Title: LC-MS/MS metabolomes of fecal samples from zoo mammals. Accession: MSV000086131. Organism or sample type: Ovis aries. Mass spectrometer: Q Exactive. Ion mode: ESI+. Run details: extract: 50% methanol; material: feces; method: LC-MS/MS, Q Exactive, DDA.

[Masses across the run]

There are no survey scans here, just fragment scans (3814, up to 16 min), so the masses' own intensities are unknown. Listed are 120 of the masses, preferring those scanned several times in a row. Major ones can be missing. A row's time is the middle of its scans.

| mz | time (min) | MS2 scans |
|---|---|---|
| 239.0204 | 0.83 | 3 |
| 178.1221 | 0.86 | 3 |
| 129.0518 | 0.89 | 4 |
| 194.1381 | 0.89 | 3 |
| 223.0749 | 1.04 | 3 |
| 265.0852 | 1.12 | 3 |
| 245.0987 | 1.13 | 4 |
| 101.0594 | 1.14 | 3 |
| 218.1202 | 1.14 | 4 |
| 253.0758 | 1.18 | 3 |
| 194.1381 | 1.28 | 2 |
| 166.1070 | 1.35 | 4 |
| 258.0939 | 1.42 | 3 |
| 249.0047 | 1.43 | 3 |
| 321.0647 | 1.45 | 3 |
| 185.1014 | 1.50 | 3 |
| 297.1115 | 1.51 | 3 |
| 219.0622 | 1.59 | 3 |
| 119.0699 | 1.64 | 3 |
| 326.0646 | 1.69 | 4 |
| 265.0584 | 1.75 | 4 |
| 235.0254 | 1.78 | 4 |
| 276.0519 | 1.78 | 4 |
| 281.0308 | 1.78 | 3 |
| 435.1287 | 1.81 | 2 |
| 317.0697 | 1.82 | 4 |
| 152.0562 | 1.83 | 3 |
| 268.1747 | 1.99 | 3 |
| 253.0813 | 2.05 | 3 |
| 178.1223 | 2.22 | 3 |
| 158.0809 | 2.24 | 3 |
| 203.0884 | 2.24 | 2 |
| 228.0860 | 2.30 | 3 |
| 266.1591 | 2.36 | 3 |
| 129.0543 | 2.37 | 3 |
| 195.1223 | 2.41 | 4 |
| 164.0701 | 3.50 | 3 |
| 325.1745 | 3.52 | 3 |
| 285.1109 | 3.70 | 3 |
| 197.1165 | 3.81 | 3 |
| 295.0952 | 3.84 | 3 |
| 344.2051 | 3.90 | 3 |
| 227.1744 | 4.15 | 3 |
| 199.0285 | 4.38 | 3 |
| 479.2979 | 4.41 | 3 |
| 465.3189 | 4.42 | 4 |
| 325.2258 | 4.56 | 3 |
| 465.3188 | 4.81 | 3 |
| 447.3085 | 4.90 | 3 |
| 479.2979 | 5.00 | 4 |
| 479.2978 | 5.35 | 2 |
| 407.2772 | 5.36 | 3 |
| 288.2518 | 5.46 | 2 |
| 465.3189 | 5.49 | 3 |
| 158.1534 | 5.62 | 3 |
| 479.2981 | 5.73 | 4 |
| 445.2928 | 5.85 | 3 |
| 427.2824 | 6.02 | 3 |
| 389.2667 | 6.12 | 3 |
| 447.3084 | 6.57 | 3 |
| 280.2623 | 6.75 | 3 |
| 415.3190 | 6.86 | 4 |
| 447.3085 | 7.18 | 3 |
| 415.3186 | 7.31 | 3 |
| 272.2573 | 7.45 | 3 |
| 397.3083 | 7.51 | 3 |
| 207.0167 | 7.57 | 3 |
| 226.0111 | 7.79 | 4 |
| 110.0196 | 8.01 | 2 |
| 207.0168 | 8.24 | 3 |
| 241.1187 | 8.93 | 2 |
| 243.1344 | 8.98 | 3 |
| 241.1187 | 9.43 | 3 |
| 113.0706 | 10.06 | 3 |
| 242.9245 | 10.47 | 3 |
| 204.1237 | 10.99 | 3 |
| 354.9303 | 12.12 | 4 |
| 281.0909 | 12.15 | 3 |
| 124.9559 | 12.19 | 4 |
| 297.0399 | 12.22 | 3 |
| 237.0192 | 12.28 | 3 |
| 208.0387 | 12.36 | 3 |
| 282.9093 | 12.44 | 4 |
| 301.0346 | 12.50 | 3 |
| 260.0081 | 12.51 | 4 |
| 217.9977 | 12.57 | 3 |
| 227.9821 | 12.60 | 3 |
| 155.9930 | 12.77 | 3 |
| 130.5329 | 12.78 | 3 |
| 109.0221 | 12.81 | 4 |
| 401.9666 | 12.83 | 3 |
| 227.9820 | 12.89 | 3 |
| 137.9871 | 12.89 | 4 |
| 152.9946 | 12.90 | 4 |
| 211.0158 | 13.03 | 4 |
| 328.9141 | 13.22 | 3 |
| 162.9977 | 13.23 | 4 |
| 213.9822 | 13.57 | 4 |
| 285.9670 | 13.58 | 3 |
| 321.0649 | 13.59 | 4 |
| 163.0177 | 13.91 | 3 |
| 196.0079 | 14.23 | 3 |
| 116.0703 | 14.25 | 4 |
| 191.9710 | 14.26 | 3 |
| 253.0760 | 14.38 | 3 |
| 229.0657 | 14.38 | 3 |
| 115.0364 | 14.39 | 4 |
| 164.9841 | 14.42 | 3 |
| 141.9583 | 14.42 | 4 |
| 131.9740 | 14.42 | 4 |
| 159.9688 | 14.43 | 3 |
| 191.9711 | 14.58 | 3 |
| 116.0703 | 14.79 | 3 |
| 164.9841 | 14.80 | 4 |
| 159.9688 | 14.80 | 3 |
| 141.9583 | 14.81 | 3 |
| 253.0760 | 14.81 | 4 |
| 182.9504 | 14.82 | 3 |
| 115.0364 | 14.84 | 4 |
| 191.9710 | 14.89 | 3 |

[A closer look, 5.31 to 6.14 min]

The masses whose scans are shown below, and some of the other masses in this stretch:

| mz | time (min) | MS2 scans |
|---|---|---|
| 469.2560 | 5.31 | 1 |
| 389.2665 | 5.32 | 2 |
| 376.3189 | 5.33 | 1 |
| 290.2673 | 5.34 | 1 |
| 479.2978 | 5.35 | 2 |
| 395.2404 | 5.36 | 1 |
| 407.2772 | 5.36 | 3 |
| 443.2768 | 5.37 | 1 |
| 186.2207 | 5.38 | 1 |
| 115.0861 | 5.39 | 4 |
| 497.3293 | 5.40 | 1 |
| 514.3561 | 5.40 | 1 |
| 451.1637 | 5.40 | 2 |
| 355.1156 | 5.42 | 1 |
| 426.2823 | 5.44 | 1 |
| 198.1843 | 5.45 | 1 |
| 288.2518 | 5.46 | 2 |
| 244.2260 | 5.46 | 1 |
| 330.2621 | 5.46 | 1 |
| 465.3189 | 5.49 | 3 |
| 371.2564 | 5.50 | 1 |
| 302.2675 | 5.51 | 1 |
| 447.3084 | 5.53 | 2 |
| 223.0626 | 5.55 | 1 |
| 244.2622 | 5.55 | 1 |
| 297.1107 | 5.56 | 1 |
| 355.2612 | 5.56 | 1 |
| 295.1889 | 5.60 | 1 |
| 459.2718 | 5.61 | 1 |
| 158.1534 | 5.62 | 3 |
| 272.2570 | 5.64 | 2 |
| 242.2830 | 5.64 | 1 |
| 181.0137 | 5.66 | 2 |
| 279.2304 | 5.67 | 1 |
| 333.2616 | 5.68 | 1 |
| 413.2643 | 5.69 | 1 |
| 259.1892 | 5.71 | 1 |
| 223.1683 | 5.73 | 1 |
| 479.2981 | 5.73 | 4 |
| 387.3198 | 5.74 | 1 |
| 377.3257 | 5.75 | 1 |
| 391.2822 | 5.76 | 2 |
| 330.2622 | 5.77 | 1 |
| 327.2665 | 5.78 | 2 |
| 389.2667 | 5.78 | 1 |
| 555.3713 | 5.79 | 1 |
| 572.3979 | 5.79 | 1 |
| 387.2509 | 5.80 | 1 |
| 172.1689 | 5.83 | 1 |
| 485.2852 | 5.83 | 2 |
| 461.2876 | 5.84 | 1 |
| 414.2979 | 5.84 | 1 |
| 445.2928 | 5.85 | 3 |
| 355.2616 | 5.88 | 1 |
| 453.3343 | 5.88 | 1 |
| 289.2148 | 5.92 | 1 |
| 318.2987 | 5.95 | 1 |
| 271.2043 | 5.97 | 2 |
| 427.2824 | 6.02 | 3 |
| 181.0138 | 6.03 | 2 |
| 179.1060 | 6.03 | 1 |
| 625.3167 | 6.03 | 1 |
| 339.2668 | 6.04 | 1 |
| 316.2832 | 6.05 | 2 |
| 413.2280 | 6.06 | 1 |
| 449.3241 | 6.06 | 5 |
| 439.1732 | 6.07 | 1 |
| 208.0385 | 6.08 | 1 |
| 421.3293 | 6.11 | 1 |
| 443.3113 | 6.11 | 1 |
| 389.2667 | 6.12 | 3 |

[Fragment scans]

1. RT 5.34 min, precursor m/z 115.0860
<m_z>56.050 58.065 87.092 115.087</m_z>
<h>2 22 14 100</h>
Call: Peaks explained: 87.092 C4H11N2+, 58.065 C3H8N+. Tentatively 1,3-Dimethyl-2-imidazolidinone, CN1CCN(C)C1=O (C5H10N2O, [M+H]+). Confidence 0.68.
Structure candidates for C5H10N2O [M+H]+, most likely first:
1,3-Dimethyl-2-imidazolidinone, CN1CCN(C)C1=O (0.68)
1-methylpiperazin-2-one, CN1CCNCC1=O (0.07)
something else (0.25)

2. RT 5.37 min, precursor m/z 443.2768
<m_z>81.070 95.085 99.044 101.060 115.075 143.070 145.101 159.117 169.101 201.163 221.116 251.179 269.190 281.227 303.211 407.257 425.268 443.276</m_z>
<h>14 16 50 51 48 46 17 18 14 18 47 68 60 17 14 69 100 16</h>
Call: Assigned product ions: 425.268 C27H37O4+, 407.257 C27H35O3+, 269.190 C19H25O+, 251.179 C19H23+, 101.060 C5H9O2+, 99.044 C5H7O2+. Ion formula C27H39O5+; adduct and structure open. Confidence 1.00. Class: Steroids and steroid derivatives.

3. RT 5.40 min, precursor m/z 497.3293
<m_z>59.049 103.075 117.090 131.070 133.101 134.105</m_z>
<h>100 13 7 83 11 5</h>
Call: Fragments: 131.070 C6H11O3+, 59.049 C3H7O+. Ion formula C24H49O10+; adduct and structure open. Confidence 0.97.

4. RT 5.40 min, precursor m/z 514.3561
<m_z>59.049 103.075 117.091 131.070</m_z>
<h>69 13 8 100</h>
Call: Assigned product ions: 131.070 C6H11O3+, 117.091 C6H13O2+, 103.075 C5H11O2+, 59.049 C3H7O+. Likely formula C24H48O10 ([M+NH4]+, ion C24H52NO10+). Confidence 0.98.
Structure candidates for C24H48O10 [M+NH4]+, most likely first:
CC(O)COC(C)COC(C)COC(C)COC(C)COC(C)COC(C)COC(C)C(=O)O (in silico) (0.16)
CC(O)COC(C)COC(C)COC(C)C(=O)OC(C)COC(C)COC(C)COC(C)CO (0.08)
CC(O)COC(C)COC(C)COC(C)COC(C)COC(C)COC(C)COCCC(=O)O (0.04)
something else (0.72)

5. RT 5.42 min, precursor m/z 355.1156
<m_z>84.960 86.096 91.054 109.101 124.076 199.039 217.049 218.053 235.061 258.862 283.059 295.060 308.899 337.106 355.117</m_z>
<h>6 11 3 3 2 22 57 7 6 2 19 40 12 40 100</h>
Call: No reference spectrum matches. Formula candidates: C12H23N2O8S+, score 0.30. Losses from the precursor: H2O to 337.106. Low-mass fragments fit 91.054 C7H7+, 86.096 C5H12N+. Commonly read as 86.096 (leucine or isoleucine immonium), though other structures fit.

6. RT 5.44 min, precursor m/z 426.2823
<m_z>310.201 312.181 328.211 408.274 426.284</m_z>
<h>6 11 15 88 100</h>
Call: Level 4: C23H39NO6 | [M+H]+.

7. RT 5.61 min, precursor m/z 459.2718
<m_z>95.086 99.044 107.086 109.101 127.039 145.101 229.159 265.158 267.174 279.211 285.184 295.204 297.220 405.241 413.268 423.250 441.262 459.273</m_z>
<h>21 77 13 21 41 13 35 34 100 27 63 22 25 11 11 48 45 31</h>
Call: Assigned product ions: 267.174 C19H23O+, 99.044 C5H7O2+. Ion formula C27H39O6+; adduct and structure open. Confidence 1.00.

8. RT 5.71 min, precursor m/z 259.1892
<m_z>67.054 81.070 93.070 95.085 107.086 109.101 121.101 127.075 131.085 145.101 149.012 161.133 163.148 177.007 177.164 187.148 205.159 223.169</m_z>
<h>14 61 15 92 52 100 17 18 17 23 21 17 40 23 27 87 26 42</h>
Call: Likely formula C14H26O4 ([M+H]+, ion C14H27O4+). Confidence 0.99.

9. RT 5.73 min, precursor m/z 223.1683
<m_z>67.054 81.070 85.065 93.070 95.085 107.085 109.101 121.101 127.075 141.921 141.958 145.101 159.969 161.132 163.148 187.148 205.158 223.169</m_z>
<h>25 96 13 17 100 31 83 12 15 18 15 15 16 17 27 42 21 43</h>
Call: Elutes with scan 8, and together they fit one molecule, C14H26O4, as [M+H]+ there and [M+H-2H2O]+ here. The ion is then C14H23O2+.

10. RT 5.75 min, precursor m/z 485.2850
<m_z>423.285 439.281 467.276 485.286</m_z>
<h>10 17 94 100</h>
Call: Fragment formulas: 467.276 C27H40NaO5+, 439.281 C26H40NaO4+. Ion formula C27H42NaO6+; adduct and structure open. Confidence 0.90.
Structure candidates for C27H42O6 [M+Na]+, most likely first:
shidasterone, CC1(C)CCC(C(C)(O)C2CCC3(O)C4=CC(=O)C5CC(O)C(O)CC5(C)C4CCC23C)O1 (0.12)
something else (0.88)

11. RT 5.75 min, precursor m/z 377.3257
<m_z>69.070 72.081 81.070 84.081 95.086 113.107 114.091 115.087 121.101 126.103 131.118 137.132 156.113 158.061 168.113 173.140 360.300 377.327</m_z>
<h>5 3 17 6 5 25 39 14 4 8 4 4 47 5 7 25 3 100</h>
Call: Assigned product ions: 156.113 C7H14N3O+, 114.091 C6H12NO+, 113.107 C6H13N2+. Best ion formula, uncertain: C22H41N4O+. Confidence 0.61.

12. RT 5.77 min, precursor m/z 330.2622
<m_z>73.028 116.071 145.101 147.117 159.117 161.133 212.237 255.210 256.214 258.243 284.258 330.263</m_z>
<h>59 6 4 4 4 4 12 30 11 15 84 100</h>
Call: Fragments: 284.258 C17H34NO2+, 258.243 C15H32NO2+, 212.237 C14H30N+, 161.133 C12H17+, 116.071 C5H10NO2+, 73.028 C3H5O2+. Likely formula C18H35NO4 ([M+H]+, ion C18H36NO4+). Confidence 0.72.

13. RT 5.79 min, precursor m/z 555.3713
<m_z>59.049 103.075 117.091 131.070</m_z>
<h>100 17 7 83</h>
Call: Ion formula C27H55O11+; adduct and structure open. Confidence 0.96.

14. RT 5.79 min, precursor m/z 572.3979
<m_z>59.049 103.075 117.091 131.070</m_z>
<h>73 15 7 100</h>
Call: Assigned ions: 131.070 C6H11O3+, 103.075 C5H11O2+, 59.049 C3H7O+. Likely formula C27H54O11 ([M+NH4]+, ion C27H58NO11+). Confidence 0.99.
Structure candidates for C27H54O11 [M+NH4]+, most likely first:
CC(O)COC(C)COC(C)COC(C)COC(C)COC(C)COC(C)COC(C)COC(C)C(=O)O (in silico) (0.10)
CC(O)COC(C)COC(C)COC(C)C(=O)OC(C)COC(C)COC(C)COC(C)COC(C)CO (0.08)
CC(O)COC(C)COC(C)COC(C)COC(C)COC(C)COC(C)COC(C)COCCC(=O)O (0.07)
something else (0.75)

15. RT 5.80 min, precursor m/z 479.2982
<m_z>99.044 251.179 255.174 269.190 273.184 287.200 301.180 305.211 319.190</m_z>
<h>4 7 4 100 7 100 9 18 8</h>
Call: Assigned product ions: 319.190 C19H27O4+, 305.211 C19H29O3+, 301.180 C19H25O3+, 287.200 C19H27O2+, 269.190 C19H25O+, 251.179 C19H23+. Likely formula C27H42O7 ([M+H]+, ion C27H43O7+). Confidence 0.94. Class: Steroids and steroid derivatives.

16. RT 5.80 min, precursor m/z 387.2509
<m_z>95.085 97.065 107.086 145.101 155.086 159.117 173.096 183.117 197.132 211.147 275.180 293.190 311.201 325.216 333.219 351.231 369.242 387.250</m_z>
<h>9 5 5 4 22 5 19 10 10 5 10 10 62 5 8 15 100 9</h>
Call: Fragments: 369.242 C24H33O3+, 311.201 C21H27O2+. Ion formula C24H35O4+; adduct and structure open. Confidence 1.00.

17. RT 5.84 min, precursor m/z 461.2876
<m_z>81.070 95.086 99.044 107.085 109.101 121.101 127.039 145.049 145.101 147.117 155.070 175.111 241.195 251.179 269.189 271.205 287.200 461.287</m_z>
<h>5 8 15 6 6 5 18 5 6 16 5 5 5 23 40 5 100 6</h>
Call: Ion formula C27H41O6+; adduct and structure open. Confidence 0.99. Class: Steroids and steroid derivatives.

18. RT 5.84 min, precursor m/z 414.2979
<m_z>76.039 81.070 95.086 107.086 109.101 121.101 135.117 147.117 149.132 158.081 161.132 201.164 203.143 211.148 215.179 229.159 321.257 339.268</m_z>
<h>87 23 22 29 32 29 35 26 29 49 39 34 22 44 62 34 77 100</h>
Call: Neutral losses: C2H5NO2 (glycine) to 339.268. [M+H-2H2O]+, C26H43NO5, CC(CCC(=O)NCC(=O)O)C1CCC2C3C(O)CC4CC(O)CCC4(C)C3CCC12C, Glycoursodeoxycholic acid [level 2] Alternative with the same formula: glycodeoxycholic acid (CC(CCC(=O)NCC(=O)O)C1CCC2C3CCC4CC(O)CCC4(C)C3CC(O)C12C).

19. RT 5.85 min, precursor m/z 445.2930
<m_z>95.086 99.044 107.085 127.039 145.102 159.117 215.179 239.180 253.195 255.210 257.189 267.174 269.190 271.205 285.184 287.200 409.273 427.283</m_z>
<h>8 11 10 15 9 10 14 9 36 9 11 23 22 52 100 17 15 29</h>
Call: Fragment formulas: 427.283 C27H39O4+, 285.184 C19H25O2+, 271.205 C19H27O+, 253.195 C19H25+. Ion formula C27H41O5+; adduct and structure open. Confidence 1.00.

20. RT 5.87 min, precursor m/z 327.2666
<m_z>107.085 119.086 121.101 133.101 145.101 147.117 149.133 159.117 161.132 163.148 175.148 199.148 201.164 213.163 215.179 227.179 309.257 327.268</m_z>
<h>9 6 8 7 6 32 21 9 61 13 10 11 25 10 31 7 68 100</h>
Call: Assigned product ions: 309.257 C23H33+, 161.132 C12H17+, 147.117 C11H15+. Ion formula C23H35O+; adduct and structure open. Confidence 1.00.

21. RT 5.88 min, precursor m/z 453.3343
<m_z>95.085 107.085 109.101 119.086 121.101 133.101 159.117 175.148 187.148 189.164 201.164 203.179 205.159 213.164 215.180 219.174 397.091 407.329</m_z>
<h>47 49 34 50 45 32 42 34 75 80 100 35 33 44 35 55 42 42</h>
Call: Fragment formulas: 219.174 C15H23O+, 201.164 C15H21+, 189.164 C14H21+, 187.148 C14H19+, 119.086 C9H11+, 107.085 C8H11+. Ion formula C30H45O3+; adduct and structure open. Confidence 1.00.

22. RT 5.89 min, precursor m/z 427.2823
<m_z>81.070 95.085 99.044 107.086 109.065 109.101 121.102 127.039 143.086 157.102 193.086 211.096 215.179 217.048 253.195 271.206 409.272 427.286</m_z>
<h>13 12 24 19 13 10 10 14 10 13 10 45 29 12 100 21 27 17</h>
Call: Peaks explained: 409.272 C27H37O3+, 271.206 C19H27O+, 253.195 C19H25+, 215.179 C16H23+, 211.096 C11H15O4+, 99.044 C5H7O2+. Ion formula C27H39O4+; adduct and structure open. Confidence 0.98.

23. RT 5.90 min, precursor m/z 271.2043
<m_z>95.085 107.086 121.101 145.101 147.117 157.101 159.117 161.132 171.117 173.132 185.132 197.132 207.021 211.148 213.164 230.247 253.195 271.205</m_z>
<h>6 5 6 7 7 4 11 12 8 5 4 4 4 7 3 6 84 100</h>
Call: Ion formula C19H27O+; adduct and structure open. Confidence 1.00.

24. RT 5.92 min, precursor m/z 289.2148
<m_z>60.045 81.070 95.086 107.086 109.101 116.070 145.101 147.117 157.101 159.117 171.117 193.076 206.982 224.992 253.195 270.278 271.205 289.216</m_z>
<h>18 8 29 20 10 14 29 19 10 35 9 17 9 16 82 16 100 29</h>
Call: Fragments: 271.205 C19H27O+, 253.195 C19H25+. Ion formula C19H29O2+; adduct and structure open. Confidence 1.00.
Structure candidates, most likely first:
Dehydroepiandrosterone, CC12CCC3C(CC=C4CC(O)CCC43C)C1CCC2=O as [M+H]+ (0.18)
CC12CCC(O)CC1=CCC1C2CCC2(C)C1CC1OC12 as [M+H]+ (0.07)
beta-AET, CC12CCC(O)CC1=CC(O)C1C2CCC2(C)C(O)CCC12 as [M+H-H2O]+ (0.04)
something else (0.71)

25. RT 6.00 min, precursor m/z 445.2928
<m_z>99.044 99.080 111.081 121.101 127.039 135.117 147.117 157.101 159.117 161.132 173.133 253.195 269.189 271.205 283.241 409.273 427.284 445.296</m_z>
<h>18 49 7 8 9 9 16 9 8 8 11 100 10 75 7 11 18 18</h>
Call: Assigned ions: 271.205 C19H27O+, 253.195 C19H25+, 99.080 C6H11O+. Ion formula C27H41O5+; adduct and structure open. Confidence 1.00.

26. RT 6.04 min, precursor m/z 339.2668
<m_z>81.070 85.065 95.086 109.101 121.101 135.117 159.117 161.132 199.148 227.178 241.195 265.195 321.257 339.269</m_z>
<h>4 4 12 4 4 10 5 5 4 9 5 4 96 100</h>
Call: Fragment formulas: 321.257 C24H33+, 241.195 C18H25+, 227.178 C17H23+, 159.117 C12H15+, 135.117 C10H15+, 95.086 C7H11+. Ion formula C24H35O+; adduct and structure open. Confidence 0.96.

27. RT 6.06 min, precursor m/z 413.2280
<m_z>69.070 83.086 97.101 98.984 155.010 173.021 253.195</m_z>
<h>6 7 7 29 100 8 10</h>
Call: Fragment formulas: 173.021 C3H10O6P+, 155.010 C3H8O5P+, 98.984 H4O4P+, 97.101 C7H13+. Tentatively the lipid LPG O-12:1 (C18H37O8P, [M+H]+). Confidence 0.80.

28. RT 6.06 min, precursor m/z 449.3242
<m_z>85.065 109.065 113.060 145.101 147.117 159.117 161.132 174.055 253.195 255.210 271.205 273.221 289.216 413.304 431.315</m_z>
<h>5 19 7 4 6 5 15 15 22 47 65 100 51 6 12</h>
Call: Assigned ions: 273.221 C19H29O+, 271.205 C19H27O+. Ion formula C27H45O5+; adduct and structure open. Confidence 0.99.

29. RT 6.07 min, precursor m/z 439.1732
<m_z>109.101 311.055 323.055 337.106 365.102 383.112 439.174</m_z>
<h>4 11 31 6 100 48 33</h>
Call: Fragments: 383.112 C21H19O7+, 365.102 C21H17O6+, 323.055 C18H11O6+, 311.055 C17H11O6+. Likely formula C25H26O7 ([M+H]+, ion C25H27O7+). Confidence 0.97.

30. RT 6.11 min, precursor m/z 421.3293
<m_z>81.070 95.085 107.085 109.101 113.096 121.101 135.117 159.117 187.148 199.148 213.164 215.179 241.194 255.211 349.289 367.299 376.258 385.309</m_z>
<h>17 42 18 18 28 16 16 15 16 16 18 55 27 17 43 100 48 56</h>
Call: Fragments: 385.309 C26H41O2+, 367.299 C26H39O+, 349.289 C26H37+, 215.179 C16H23+. Ion formula C26H45O4+; adduct and structure open. Confidence 1.00.

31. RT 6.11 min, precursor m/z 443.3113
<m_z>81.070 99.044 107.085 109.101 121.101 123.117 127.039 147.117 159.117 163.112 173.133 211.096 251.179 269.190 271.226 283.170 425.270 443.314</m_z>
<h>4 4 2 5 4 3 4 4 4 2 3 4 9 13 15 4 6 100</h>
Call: Fragments: 271.226 C16H31O3+, 211.096 C11H15O4+, 121.101 C9H13+, 109.101 C8H13+, 99.044 C5H7O2+, 81.070 C6H9+. Best ion formula, uncertain: C26H44NaO4+. Confidence 0.68.
Structure candidates for C26H44O4 [M+Na]+, most likely first:
Obeticholic acid, CCC1C(O)C2C3CCC(C(C)CCC(=O)O)C3(C)CCC2C2(C)CCC(O)CC12 (0.26)
CCOC(=O)CCC(C)C1CCC2C3CCC4CC(O)CCC4(C)C3CC(O)C12C (0.04)
CC(CC(C)C1CCC2C3C(O)C(C)C4CC(O)CCC4(C)C3CCC12C)C(=O)O (0.03)
something else (0.67)

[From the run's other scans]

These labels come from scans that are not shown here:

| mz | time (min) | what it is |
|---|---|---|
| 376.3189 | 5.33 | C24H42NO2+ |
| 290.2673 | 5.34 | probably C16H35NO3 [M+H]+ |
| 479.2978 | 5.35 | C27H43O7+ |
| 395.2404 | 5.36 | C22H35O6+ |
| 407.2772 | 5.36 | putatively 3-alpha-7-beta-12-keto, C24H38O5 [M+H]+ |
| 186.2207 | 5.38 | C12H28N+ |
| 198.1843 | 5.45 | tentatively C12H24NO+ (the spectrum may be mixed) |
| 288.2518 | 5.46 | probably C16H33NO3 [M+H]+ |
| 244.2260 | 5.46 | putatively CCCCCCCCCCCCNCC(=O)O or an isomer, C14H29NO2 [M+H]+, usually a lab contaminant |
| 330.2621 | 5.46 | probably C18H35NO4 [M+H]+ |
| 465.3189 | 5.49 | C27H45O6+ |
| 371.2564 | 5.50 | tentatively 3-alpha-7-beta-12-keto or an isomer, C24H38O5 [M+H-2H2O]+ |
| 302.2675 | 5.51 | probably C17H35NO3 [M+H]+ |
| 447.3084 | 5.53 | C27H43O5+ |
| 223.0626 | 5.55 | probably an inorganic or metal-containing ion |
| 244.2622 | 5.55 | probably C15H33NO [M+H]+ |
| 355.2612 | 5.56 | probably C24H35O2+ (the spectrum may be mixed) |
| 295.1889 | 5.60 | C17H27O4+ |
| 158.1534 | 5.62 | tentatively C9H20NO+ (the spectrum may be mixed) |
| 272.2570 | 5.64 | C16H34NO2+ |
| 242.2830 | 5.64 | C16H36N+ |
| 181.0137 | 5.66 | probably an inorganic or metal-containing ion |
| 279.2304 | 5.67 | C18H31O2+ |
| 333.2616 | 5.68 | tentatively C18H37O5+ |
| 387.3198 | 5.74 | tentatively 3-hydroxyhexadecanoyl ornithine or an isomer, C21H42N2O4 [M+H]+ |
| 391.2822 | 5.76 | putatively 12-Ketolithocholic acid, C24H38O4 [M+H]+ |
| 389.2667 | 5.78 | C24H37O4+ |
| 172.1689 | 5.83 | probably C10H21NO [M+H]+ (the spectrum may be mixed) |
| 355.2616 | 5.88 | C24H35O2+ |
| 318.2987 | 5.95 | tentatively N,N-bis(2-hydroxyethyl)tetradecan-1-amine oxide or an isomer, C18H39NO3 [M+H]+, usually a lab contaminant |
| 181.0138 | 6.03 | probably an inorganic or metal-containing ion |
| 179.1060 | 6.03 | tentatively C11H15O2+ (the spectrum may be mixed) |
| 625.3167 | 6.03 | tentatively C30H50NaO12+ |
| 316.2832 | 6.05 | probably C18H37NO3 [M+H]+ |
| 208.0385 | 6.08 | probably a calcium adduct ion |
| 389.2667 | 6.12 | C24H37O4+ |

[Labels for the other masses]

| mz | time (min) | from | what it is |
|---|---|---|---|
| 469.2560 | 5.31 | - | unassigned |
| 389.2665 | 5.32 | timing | probably [M+H-H2O]+ of the molecule that gives 407.2772 (putatively 3-alpha-7-beta-12-keto) |
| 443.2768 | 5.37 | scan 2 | C27H39O5+ |
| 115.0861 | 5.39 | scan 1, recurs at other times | tentatively 1,3-Dimethyl-2-imidazolidinone, C5H10N2O [M+H]+ (perhaps background, or a peak's tail) |
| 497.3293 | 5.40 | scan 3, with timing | probably [M+H]+ of the molecule that gives 514.3561 (C24H48O10) |
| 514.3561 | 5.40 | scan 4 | probably C24H48O10 [M+NH4]+ |
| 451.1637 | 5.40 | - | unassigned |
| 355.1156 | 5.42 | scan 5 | unassigned |
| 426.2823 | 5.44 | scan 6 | probably C23H39NO6 [M+H]+ |
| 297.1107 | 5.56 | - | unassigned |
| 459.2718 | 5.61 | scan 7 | C27H39O6+ |
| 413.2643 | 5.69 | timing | probably [M+Na]+ of the molecule that gives 391.2822 (putatively 12-Ketolithocholic acid) |
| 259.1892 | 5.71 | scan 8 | probably C14H26O4 [M+H]+ |
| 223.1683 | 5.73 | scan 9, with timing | probably [M+H-2H2O]+ of the molecule that gives 259.1892 (C14H26O4) |
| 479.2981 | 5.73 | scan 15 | probably C27H42O7 [M+H]+ |
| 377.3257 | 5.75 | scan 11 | tentatively C22H41N4O+ |
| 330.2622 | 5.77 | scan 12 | probably C18H35NO4 [M+H]+ |
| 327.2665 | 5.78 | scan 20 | C23H35O+ |
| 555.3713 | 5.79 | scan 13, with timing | probably [M+H]+ of the molecule that gives 572.3979 (C27H54O11) |
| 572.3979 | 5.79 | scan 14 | probably C27H54O11 [M+NH4]+ |
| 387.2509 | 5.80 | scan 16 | C24H35O4+ |
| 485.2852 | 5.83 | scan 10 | C27H42NaO6+ |
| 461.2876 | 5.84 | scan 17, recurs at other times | C27H41O6+ (perhaps background, or a peak's tail) |
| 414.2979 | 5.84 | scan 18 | putatively Glycoursodeoxycholic acid or an isomer, C26H43NO5 [M+H-2H2O]+ |
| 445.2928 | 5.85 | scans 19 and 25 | C27H41O5+ |
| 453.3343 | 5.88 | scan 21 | C30H45O3+ |
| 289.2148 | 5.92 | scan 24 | C19H29O2+ |
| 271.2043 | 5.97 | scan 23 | C19H27O+ |
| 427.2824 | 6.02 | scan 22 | C27H39O4+ |
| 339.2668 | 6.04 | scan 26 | C24H35O+ |
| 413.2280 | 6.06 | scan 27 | tentatively LPG O-12:1, C18H37O8P [M+H]+ |
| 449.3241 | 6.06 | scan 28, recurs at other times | C27H45O5+ (perhaps background, or a peak's tail) |
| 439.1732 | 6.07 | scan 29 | probably C25H26O7 [M+H]+ |
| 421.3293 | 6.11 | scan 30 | C26H45O4+ |
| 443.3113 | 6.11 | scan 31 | tentatively C26H44NaO4+ |

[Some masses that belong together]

- At 5.36 min, 2 masses probably come from one molecule, putatively 3-alpha-7-beta-12-keto (C24H38O5): 407.2772 [M+H]+ and 389.2665 [M+H-H2O]+.
- At 5.40 min, 2 masses probably come from one molecule, C24H48O10: 514.3561 [M+NH4]+ and 497.3293 [M+H]+.
- At 5.71 min, 2 masses probably come from one molecule, C14H26O4: 259.1892 [M+H]+ and 223.1683 [M+H-2H2O]+.
- At 5.76 min, 2 masses probably come from one molecule, putatively 12-Ketolithocholic acid (C24H38O4): 391.2822 [M+H]+ and 413.2643 [M+Na]+.
- At 5.79 min, 2 masses probably come from one molecule, C27H54O11: 572.3979 [M+NH4]+ and 555.3713 [M+H]+.